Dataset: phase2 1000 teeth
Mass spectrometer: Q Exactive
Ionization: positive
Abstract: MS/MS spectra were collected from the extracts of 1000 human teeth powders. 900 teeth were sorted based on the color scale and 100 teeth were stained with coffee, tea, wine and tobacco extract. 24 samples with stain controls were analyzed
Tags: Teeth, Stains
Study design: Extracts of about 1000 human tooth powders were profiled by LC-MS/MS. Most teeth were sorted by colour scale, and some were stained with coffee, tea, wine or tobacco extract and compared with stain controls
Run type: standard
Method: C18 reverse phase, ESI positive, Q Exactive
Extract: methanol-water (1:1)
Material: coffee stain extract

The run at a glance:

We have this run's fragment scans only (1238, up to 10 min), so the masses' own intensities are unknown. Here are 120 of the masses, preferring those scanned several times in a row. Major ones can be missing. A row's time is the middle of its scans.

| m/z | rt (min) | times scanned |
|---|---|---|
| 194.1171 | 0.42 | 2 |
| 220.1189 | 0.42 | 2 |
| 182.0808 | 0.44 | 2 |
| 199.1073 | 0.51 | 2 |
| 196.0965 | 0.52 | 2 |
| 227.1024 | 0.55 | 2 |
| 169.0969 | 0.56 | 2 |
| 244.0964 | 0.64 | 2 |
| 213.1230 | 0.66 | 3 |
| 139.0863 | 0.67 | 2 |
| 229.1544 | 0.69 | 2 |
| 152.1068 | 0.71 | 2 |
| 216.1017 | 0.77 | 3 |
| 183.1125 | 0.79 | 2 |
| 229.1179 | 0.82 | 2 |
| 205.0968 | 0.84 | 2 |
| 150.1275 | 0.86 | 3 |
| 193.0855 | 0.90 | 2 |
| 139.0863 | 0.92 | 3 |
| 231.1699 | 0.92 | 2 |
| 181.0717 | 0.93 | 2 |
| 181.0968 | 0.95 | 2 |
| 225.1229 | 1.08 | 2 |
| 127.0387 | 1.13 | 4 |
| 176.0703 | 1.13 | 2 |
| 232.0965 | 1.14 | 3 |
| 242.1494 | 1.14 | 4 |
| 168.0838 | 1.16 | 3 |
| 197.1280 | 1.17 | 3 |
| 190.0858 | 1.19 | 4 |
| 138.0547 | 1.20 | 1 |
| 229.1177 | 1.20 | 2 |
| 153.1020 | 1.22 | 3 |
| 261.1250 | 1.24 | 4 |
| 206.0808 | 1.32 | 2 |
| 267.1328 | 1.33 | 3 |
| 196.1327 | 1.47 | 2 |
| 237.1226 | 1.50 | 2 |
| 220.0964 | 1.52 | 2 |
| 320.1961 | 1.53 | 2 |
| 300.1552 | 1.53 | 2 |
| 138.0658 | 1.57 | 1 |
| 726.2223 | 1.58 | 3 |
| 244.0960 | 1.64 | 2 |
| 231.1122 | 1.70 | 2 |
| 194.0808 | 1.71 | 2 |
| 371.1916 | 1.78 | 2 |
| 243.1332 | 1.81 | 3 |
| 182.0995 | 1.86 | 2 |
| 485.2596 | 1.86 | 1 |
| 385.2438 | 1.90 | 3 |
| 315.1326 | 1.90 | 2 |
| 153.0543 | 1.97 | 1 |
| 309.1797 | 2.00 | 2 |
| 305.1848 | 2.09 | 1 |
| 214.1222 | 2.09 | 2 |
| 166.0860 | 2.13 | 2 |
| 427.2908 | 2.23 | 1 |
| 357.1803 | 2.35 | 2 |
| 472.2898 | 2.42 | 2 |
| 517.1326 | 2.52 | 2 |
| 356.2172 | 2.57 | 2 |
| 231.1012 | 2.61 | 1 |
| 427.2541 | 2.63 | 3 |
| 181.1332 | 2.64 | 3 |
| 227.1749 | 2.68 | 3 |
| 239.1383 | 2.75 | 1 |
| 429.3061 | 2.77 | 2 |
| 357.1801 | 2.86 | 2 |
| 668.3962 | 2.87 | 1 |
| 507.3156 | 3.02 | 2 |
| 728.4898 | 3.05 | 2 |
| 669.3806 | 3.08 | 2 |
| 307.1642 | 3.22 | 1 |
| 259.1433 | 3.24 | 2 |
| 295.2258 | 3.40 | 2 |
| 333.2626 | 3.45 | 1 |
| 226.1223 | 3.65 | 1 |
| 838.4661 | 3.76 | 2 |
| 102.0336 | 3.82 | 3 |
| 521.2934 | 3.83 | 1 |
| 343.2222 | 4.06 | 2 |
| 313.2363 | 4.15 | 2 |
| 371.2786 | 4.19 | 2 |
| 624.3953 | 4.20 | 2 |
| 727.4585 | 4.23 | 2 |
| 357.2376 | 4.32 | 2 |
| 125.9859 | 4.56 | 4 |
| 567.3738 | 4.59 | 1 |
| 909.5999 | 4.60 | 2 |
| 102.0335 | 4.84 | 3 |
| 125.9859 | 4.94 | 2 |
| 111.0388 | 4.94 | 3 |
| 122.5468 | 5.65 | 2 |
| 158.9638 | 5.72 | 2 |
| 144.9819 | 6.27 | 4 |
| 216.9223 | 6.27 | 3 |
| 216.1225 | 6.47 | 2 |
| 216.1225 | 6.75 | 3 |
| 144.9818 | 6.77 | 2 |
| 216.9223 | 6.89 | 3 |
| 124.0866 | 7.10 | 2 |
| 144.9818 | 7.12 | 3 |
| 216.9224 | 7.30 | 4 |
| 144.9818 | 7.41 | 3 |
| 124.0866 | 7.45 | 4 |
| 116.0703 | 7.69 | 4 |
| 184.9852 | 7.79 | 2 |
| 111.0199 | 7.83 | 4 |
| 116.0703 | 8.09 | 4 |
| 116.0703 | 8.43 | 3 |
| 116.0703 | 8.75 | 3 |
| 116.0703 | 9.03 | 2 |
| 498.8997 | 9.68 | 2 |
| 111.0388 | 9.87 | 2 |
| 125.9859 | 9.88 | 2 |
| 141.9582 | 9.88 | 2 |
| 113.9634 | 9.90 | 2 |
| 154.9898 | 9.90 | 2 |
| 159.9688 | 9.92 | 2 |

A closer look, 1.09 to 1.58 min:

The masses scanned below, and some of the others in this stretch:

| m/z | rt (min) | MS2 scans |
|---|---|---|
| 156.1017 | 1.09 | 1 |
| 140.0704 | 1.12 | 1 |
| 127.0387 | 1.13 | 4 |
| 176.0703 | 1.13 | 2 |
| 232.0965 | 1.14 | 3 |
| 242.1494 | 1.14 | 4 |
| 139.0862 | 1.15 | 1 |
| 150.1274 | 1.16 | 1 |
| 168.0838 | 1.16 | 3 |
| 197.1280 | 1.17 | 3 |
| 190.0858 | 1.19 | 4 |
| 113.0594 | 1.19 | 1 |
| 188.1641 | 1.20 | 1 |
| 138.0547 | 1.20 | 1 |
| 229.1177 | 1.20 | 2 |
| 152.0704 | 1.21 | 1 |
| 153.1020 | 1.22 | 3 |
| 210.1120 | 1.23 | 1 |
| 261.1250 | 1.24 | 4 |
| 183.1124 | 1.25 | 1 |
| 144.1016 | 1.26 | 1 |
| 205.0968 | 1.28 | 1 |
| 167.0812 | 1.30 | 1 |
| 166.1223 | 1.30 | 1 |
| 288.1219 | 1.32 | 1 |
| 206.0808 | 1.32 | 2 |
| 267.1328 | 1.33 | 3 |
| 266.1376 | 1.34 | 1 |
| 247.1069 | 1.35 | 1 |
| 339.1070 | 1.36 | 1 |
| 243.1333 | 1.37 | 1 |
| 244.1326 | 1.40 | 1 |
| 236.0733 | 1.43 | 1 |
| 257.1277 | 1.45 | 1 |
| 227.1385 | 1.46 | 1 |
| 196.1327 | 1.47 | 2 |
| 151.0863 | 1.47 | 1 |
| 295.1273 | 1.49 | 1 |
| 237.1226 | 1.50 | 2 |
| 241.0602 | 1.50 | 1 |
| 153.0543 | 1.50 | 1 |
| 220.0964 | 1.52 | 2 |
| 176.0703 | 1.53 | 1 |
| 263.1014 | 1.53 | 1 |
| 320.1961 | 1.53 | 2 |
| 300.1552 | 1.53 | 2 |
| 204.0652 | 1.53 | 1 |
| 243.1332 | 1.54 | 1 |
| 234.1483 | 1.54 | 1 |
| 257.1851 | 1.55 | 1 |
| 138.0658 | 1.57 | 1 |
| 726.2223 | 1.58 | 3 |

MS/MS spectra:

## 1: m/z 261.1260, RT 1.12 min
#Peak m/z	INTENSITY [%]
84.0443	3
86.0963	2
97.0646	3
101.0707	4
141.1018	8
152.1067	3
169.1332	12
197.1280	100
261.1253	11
C11H21N2O3S+; most likely C11H20N2O3S as [M+H]+. No structure assigned. Class: Carboxylic acids and derivatives.
Peaks:
  101.0707 = C4H9N2O+
  141.1018 = C7H13N2O+
  169.1332 = C9H17N2O+
  197.1280 = C10H17N2O2+
  261.1253 = C11H21N2O3S+ (precursor)

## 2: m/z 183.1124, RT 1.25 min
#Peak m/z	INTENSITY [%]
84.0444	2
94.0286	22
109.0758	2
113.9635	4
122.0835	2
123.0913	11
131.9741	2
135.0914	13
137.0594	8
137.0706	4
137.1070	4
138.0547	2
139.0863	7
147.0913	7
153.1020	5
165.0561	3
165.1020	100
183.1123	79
Composition C9H15N2O2+; not identified further. May be an in-source fragment.
Peaks:
  94.0286 = C5H4NO+
  123.0913 = C7H11N2+
  135.0914 = C8H11N2+
  137.0594 = C8H9O2+
  139.0863 = C7H11N2O+
  147.0913 = C9H11N2+
  153.1020 = C8H13N2O+
  165.1020 = C9H13N2O+
  183.1123 = C9H15N2O2+ (precursor)

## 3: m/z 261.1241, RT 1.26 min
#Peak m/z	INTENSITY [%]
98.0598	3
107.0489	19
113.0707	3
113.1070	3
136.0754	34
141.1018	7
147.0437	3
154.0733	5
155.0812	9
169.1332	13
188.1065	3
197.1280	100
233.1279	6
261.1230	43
C14H17N2O3+; most likely C14H16N2O3 as [M+H]+. No structure assigned.

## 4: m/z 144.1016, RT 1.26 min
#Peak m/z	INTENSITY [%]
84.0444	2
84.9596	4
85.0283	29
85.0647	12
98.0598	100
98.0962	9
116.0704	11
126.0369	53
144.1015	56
Composition C7H14NO2+; not identified further.
Peaks:
  85.0283 = C4H5O2+
  85.0647 = C5H9O+
  98.0598 = C5H8NO+
  98.0962 = C6H12N+
  116.0704 = C5H10NO2+
  144.1015 = C7H14NO2+ (precursor)

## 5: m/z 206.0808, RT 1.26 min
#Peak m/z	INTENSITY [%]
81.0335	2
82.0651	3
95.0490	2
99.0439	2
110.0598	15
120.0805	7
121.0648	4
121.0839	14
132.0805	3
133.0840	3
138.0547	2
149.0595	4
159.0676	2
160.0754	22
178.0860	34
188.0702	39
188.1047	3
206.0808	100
C11H12NO3+; most likely C11H11NO3 as [M+H]+. No structure assigned.
Peaks:
  81.0335 = C5H5O+
  82.0651 = C5H8N+
  95.0490 = C6H7O+
  99.0439 = C5H7O2+
  110.0598 = C6H8NO+
  120.0805 = C8H10N+
  121.0648 = C8H9O+
  132.0805 = C9H10N+
  138.0547 = C7H8NO2+
  149.0595 = C9H9O2+
  160.0754 = C10H10NO+
  178.0860 = C10H12NO2+
  188.0702 = C11H10NO2+
  206.0808 = C11H12NO3+ (precursor)

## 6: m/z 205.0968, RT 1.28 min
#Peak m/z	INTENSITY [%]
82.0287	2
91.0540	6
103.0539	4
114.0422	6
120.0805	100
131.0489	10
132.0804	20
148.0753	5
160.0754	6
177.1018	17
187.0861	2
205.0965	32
Composition C11H13N2O2+; not identified further. Class: Carboxylic acids and derivatives.
Peaks:
  91.0540 = C7H7+
  120.0805 = C8H10N+
  131.0489 = C9H7O+
  132.0804 = C9H10N+
  148.0753 = C9H10NO+
  160.0754 = C10H10NO+
  177.1018 = C10H13N2O+
  205.0965 = C11H13N2O2+ (precursor)

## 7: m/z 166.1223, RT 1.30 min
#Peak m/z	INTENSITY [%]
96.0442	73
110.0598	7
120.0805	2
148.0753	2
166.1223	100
Composition C10H16NO+; not identified further.
Peaks:
  96.0442 = C5H6NO+
  110.0598 = C6H8NO+
  166.1223 = C10H16NO+ (precursor)

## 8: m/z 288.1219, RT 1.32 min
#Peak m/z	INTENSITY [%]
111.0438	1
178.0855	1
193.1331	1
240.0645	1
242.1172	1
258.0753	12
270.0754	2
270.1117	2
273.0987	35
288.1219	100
C16H18NO4+; most likely C16H17NO4 as [M+H]+. No structure assigned.
Peaks:
  258.0753 = C14H12NO4+
  270.1117 = C16H16NO3+
  273.0987 = C15H15NO4+•
  288.1219 = C16H18NO4+ (precursor)

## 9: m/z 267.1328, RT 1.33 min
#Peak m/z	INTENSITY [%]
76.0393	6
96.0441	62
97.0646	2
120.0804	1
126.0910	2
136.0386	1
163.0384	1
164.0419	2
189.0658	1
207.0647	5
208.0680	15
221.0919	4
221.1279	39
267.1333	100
C13H19N2O4+; most likely C13H18N2O4 as [M+H]+. No structure assigned.
Peaks:
  76.0393 = C2H6NO2+
  96.0441 = C5H6NO+
  207.0647 = C11H11O4+
  221.0919 = C11H13N2O3+
  221.1279 = C12H17N2O2+
  267.1333 = C13H19N2O4+ (precursor)

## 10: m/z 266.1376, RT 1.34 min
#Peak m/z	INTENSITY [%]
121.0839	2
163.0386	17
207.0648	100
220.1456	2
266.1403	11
Composition C14H20NO4+; not identified further.
Peaks:
  163.0386 = C9H7O3+
  207.0648 = C11H11O4+
  266.1403 = C14H20NO4+ (precursor)

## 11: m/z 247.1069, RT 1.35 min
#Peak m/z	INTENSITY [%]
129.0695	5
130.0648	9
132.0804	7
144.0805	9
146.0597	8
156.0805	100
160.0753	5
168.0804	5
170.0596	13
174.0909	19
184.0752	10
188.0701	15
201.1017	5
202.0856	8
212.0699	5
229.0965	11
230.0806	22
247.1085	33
C13H15N2O3+; most likely C13H14N2O3 as [M+H]+. No structure assigned.
Peaks:
  129.0695 = C10H9+
  130.0648 = C9H8N+
  132.0804 = C9H10N+
  144.0805 = C10H10N+
  146.0597 = C9H8NO+
  156.0805 = C11H10N+
  160.0753 = C10H10NO+
  168.0804 = C12H10N+
  170.0596 = C11H8NO+
  174.0909 = C11H12NO+
  184.0752 = C12H10NO+
  188.0701 = C11H10NO2+
  201.1017 = C12H13N2O+
  202.0856 = C12H12NO2+
  212.0699 = C13H10NO2+
  229.0965 = C13H13N2O2+
  230.0806 = C13H12NO3+
  247.1085 = C13H15N2O3+ (precursor)
Ranked candidates for C13H14N2O3 [M+H]+:
  O=C(O)C1Cc2c([nH]c3ccccc23)C(CO)N1, p=43%
  2-amino-5-(1H-indol-3-yl)-4-oxopentanoic acid, NC(CC(=O)Cc1c[nH]c2ccccc12)C(=O)O, p=4%
  not listed, p=53%

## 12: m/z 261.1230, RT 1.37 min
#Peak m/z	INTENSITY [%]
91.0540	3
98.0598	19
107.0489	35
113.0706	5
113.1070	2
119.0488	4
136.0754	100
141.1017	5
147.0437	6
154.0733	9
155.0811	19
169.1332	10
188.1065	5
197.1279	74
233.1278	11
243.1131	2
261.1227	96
Formula C14H16N2O3, ion [M+H]+. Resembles cyclo(tyrosyl-prolyl) (C1CC2C(O)=NC(Cc3ccc(O)cc3)C(=O)N2C1) but not peak for peak; possibly an isomer.
Peaks:
  98.0598 = C5H8NO+
  107.0489 = C7H7O+
  113.0706 = C5H9N2O+
  119.0488 = C8H7O+
  136.0754 = C8H10NO+
  147.0437 = C9H7O2+
  155.0811 = C7H11N2O2+
  188.1065 = C12H14NO+
  233.1278 = C13H17N2O2+
  261.1227 = C14H17N2O3+ (precursor)

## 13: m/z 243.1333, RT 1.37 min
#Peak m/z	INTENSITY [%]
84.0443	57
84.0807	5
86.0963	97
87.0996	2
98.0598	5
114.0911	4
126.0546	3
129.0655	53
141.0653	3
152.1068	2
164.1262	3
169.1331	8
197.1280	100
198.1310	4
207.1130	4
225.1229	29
C11H19N2O4+; most likely C11H18N2O4 as [M+H]+. No structure assigned. Class: Carboxylic acids and derivatives.
Peaks:
  84.0443 = C4H6NO+
  84.0807 = C5H10N+
  86.0963 = C5H12N+
  98.0598 = C5H8NO+
  114.0911 = C6H12NO+
  129.0655 = C5H9N2O2+
  169.1331 = C9H17N2O+
  197.1280 = C10H17N2O2+
  225.1229 = C11H17N2O3+
Ranked candidates for C11H18N2O4 [M+H]+:
  3-(5-butan-2-yl-3,6-dioxopiperazin-2-yl)propanoic acid, CCC(C)C1NC(=O)C(CCC(=O)O)NC1=O, p=7%
  PyroglutamylIsoleucine, CCC(C)C(NC(=O)C1CCC(=O)N1)C(=O)O, p=6%
  Pyroglutamylleucine, CC(C)CC(NC(=O)C1CCC(=O)N1)C(=O)O, p=5%
  not listed, p=82%

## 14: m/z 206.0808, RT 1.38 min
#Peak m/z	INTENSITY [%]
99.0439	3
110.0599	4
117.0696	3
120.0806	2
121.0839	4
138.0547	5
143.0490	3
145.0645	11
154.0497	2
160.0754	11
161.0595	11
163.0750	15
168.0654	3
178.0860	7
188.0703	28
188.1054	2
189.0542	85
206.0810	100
Composition C11H12NO3+; not identified further.
Peaks:
  110.0599 = C6H8NO+
  138.0547 = C7H8NO2+
  145.0645 = C10H9O+
  160.0754 = C10H10NO+
  161.0595 = C10H9O2+
  163.0750 = C10H11O2+
  178.0860 = C10H12NO2+
  188.0703 = C11H10NO2+
  189.0542 = C11H9O3+
  206.0810 = C11H12NO3+ (precursor)

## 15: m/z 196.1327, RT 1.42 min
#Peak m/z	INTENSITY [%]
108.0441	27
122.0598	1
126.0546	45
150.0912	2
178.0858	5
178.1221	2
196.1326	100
Composition C11H18NO2+; not identified further.
Peaks:
  108.0441 = C6H6NO+
  126.0546 = C6H8NO2+
  150.0912 = C9H12NO+
  196.1326 = C11H18NO2+ (precursor)

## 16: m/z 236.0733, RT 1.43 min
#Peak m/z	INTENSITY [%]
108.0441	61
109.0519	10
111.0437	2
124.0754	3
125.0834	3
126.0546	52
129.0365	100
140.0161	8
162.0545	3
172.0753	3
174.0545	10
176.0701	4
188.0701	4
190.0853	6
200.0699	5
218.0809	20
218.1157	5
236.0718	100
Tentative formulas, best first: C12H14NO2S+ 0.89. Top candidate: [M+H]+ of C12H13NO2S. If C12H14NO2S+: assigned ions: 200.0699 C12H10NO2+, 190.0853 C11H12NO2+, 188.0701 C11H10NO2+, 174.0545 C10H8NO2+, 140.0161 C6H6NOS+, 129.0365 C6H9OS+, 126.0546 C6H8NO2+, 108.0441 C6H6NO+.

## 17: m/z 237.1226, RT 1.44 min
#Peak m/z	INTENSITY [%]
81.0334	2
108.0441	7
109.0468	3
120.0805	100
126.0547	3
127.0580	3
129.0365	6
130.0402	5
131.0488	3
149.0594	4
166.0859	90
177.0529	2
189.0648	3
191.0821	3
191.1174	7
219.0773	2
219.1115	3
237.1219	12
C12H17N2O3+; most likely C12H16N2O3 as [M+H]+. No structure assigned. Class: Carboxylic acids and derivatives.
Peaks:
  108.0441 = C6H6NO+
  120.0805 = C8H10N+
  166.0859 = C9H12NO2+
  191.1174 = C11H15N2O+
  237.1219 = C12H17N2O3+ (precursor)
Ranked candidates for C12H16N2O3 [M+H]+:
  Ala-phe, CC(N)C(=O)NC(Cc1ccccc1)C(=O)O, p=30%
  not listed, p=70%

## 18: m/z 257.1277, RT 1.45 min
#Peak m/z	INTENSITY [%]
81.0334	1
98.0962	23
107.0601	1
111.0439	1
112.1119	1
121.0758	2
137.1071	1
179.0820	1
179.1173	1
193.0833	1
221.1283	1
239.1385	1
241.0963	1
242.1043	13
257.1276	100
Tentative composition C15H17N2O2+.
Peaks:
  81.0334 = C5H5O+
  98.0962 = C6H12N+
  121.0758 = C7H9N2+
  241.0963 = C14H13N2O2+
  242.1043 = C14H14N2O2+•
  257.1276 = C15H17N2O2+ (precursor)

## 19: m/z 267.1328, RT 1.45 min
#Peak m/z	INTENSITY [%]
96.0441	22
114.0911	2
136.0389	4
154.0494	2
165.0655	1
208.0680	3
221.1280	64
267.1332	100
C13H19N2O4+; most likely C13H18N2O4 as [M+H]+. No structure assigned. Class: Carboxylic acids and derivatives.
Peaks:
  96.0441 = C5H6NO+
  136.0389 = C7H6NO2+
  221.1280 = C12H17N2O2+
  267.1332 = C13H19N2O4+ (precursor)
Ranked candidates for C13H18N2O4 [M+H]+:
  4-methyl-2-[(2-pyridin-3-yloxyacetyl)amino]pentanoic acid, CC(C)CC(NC(=O)COc1cccnc1)C(=O)O, p=24%
  not listed, p=76%

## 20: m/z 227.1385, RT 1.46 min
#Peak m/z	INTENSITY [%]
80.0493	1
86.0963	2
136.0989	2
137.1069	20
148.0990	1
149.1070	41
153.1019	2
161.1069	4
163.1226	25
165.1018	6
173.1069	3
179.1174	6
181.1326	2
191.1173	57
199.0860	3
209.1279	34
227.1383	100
C11H19N2O3+; most likely C11H18N2O3 as [M+H]+. No structure assigned. Class: Diazines.
Peaks:
  137.1069 = C8H13N2+
  149.1070 = C9H13N2+
  161.1069 = C10H13N2+
  163.1226 = C10H15N2+
  165.1018 = C9H13N2O+
  173.1069 = C11H13N2+
  179.1174 = C10H15N2O+
  191.1173 = C11H15N2O+
  209.1279 = C11H17N2O2+
  227.1383 = C11H19N2O3+ (precursor)
Ranked candidates for C11H18N2O3 [M+H]+:
  Cc1nc(C)c(CC(O)C(O)CO)nc1C (in silico), p=12%
  not listed, p=88%

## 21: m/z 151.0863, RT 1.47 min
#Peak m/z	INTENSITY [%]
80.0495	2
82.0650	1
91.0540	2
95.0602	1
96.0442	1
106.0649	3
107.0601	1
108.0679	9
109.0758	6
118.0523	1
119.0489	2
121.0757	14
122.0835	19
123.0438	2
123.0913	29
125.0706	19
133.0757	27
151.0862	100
C8H11N2O+; most likely C8H10N2O as [M+H]+. No structure assigned.
Peaks:
  80.0495 = C5H6N+
  91.0540 = C7H7+
  95.0602 = C5H7N2+
  106.0649 = C7H8N+
  108.0679 = C6H8N2+•
  109.0758 = C6H9N2+
  121.0757 = C7H9N2+
  122.0835 = C7H10N2+•
  123.0913 = C7H11N2+
  125.0706 = C6H9N2O+
  133.0757 = C8H9N2+
  151.0862 = C8H11N2O+ (precursor)

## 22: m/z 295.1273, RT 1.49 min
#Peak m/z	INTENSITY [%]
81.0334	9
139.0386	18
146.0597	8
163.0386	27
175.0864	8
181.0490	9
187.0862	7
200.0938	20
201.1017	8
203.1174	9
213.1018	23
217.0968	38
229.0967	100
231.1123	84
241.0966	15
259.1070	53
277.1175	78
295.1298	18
Tentative composition C12H20N2NaO5+. This ion alone may not settle the call.

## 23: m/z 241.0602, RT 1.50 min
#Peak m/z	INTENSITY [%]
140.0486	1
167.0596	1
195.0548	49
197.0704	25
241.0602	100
C13H9N2O3+; most likely C13H8N2O3 as [M+H]+. No structure assigned.
Peaks:
  195.0548 = C12H7N2O+
  197.0704 = C12H9N2O+
  241.0602 = C13H9N2O3+ (precursor)

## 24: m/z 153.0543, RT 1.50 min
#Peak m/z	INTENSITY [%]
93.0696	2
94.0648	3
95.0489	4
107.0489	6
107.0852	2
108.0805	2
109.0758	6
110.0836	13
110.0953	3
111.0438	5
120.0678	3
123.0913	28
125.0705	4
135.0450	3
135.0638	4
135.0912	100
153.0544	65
Composition C8H9O3+; not identified further. A better scan would help confirm this.

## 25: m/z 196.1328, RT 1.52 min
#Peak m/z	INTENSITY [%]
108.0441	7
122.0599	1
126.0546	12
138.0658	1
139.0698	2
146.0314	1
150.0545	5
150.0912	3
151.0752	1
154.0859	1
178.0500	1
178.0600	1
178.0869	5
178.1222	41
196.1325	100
Composition C11H18NO2+; not identified further.
Peaks:
  108.0441 = C6H6NO+
  126.0546 = C6H8NO2+
  150.0912 = C9H12NO+
  178.1222 = C11H16NO+
  196.1325 = C11H18NO2+ (precursor)

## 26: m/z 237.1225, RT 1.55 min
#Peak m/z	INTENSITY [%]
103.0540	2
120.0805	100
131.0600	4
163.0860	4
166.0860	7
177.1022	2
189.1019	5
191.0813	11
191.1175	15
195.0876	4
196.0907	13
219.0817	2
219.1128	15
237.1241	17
C12H17N2O3+; most likely C12H16N2O3 as [M+H]+. No structure assigned. Class: Carboxylic acids and derivatives.
Peaks:
  120.0805 = C8H10N+
  131.0600 = C8H7N2+
  163.0860 = C9H11N2O+
  166.0860 = C9H12NO2+
  189.1019 = C11H13N2O+
  191.0813 = C10H11N2O2+
  191.1175 = C11H15N2O+
  219.1128 = C12H15N2O2+
  237.1241 = C12H17N2O3+ (precursor)
Ranked candidates for C12H16N2O3 [M+H]+:
  2-(ethylcarbamoylamino)-3-phenylpropanoic acid, CCNC(=O)NC(Cc1ccccc1)C(=O)O, p=14%
  Ala-phe, CC(N)C(=O)NC(Cc1ccccc1)C(=O)O, p=11%
  beta-Ala-Phe, NCCC(=O)NC(Cc1ccccc1)C(=O)O, p=5%
  not listed, p=70%

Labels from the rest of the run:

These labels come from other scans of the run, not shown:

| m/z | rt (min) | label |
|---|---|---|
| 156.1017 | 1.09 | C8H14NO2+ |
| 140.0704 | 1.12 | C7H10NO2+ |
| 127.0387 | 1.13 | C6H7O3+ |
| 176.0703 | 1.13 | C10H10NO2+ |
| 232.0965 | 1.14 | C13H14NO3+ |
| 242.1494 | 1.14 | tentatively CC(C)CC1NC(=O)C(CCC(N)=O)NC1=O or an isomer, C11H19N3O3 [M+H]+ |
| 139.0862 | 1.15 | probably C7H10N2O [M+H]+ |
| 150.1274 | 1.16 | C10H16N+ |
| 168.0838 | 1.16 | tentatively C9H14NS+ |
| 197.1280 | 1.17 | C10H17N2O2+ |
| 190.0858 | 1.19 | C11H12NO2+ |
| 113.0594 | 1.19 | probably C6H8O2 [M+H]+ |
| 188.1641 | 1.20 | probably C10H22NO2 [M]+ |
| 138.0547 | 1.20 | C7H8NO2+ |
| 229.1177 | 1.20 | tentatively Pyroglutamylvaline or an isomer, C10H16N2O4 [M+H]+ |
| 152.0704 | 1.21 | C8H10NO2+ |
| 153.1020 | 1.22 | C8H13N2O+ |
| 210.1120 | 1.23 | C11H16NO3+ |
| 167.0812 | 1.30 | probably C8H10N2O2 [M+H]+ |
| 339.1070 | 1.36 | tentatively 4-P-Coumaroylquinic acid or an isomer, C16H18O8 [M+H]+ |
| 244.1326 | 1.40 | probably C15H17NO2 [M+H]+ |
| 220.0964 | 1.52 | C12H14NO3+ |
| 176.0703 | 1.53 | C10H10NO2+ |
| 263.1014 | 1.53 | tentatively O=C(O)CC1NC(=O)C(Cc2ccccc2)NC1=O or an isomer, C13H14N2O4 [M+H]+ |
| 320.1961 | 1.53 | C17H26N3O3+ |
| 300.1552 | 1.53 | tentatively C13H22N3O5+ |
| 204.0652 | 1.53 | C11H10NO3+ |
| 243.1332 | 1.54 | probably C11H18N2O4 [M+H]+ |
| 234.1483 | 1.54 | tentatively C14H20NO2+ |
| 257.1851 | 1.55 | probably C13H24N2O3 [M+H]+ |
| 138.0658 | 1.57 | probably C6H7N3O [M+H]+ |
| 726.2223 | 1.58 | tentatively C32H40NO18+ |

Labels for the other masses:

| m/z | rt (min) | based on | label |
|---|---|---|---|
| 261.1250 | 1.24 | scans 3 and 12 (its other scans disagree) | tentatively cyclo(tyrosyl-prolyl) or an isomer, C14H16N2O3 [M+H]+ |
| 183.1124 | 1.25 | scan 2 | C9H15N2O2+ |
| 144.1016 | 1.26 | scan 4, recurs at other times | C7H14NO2+ (perhaps background, or a peak's tail) |
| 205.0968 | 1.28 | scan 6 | C11H13N2O2+ |
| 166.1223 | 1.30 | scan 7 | C10H16NO+ |
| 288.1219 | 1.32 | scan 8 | probably C16H17NO4 [M+H]+ |
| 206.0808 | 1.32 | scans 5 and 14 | probably C11H11NO3 [M+H]+ |
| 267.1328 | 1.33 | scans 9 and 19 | probably C13H18N2O4 [M+H]+ |
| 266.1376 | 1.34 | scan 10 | C14H20NO4+ |
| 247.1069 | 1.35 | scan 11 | probably C13H14N2O3 [M+H]+ |
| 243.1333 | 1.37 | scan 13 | probably C11H18N2O4 [M+H]+ |
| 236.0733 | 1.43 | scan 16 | unknown |
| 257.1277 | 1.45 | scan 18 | tentatively C15H17N2O2+ |
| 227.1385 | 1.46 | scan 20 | probably C11H18N2O3 [M+H]+ |
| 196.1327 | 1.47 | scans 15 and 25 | C11H18NO2+ |
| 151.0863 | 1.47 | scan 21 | probably C8H10N2O [M+H]+ |
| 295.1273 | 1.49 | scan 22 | tentatively C12H20N2NaO5+ |
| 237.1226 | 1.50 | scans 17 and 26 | probably C12H16N2O3 [M+H]+ |
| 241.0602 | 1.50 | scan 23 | probably C13H8N2O3 [M+H]+ |
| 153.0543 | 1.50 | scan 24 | probably C8H9O3+ |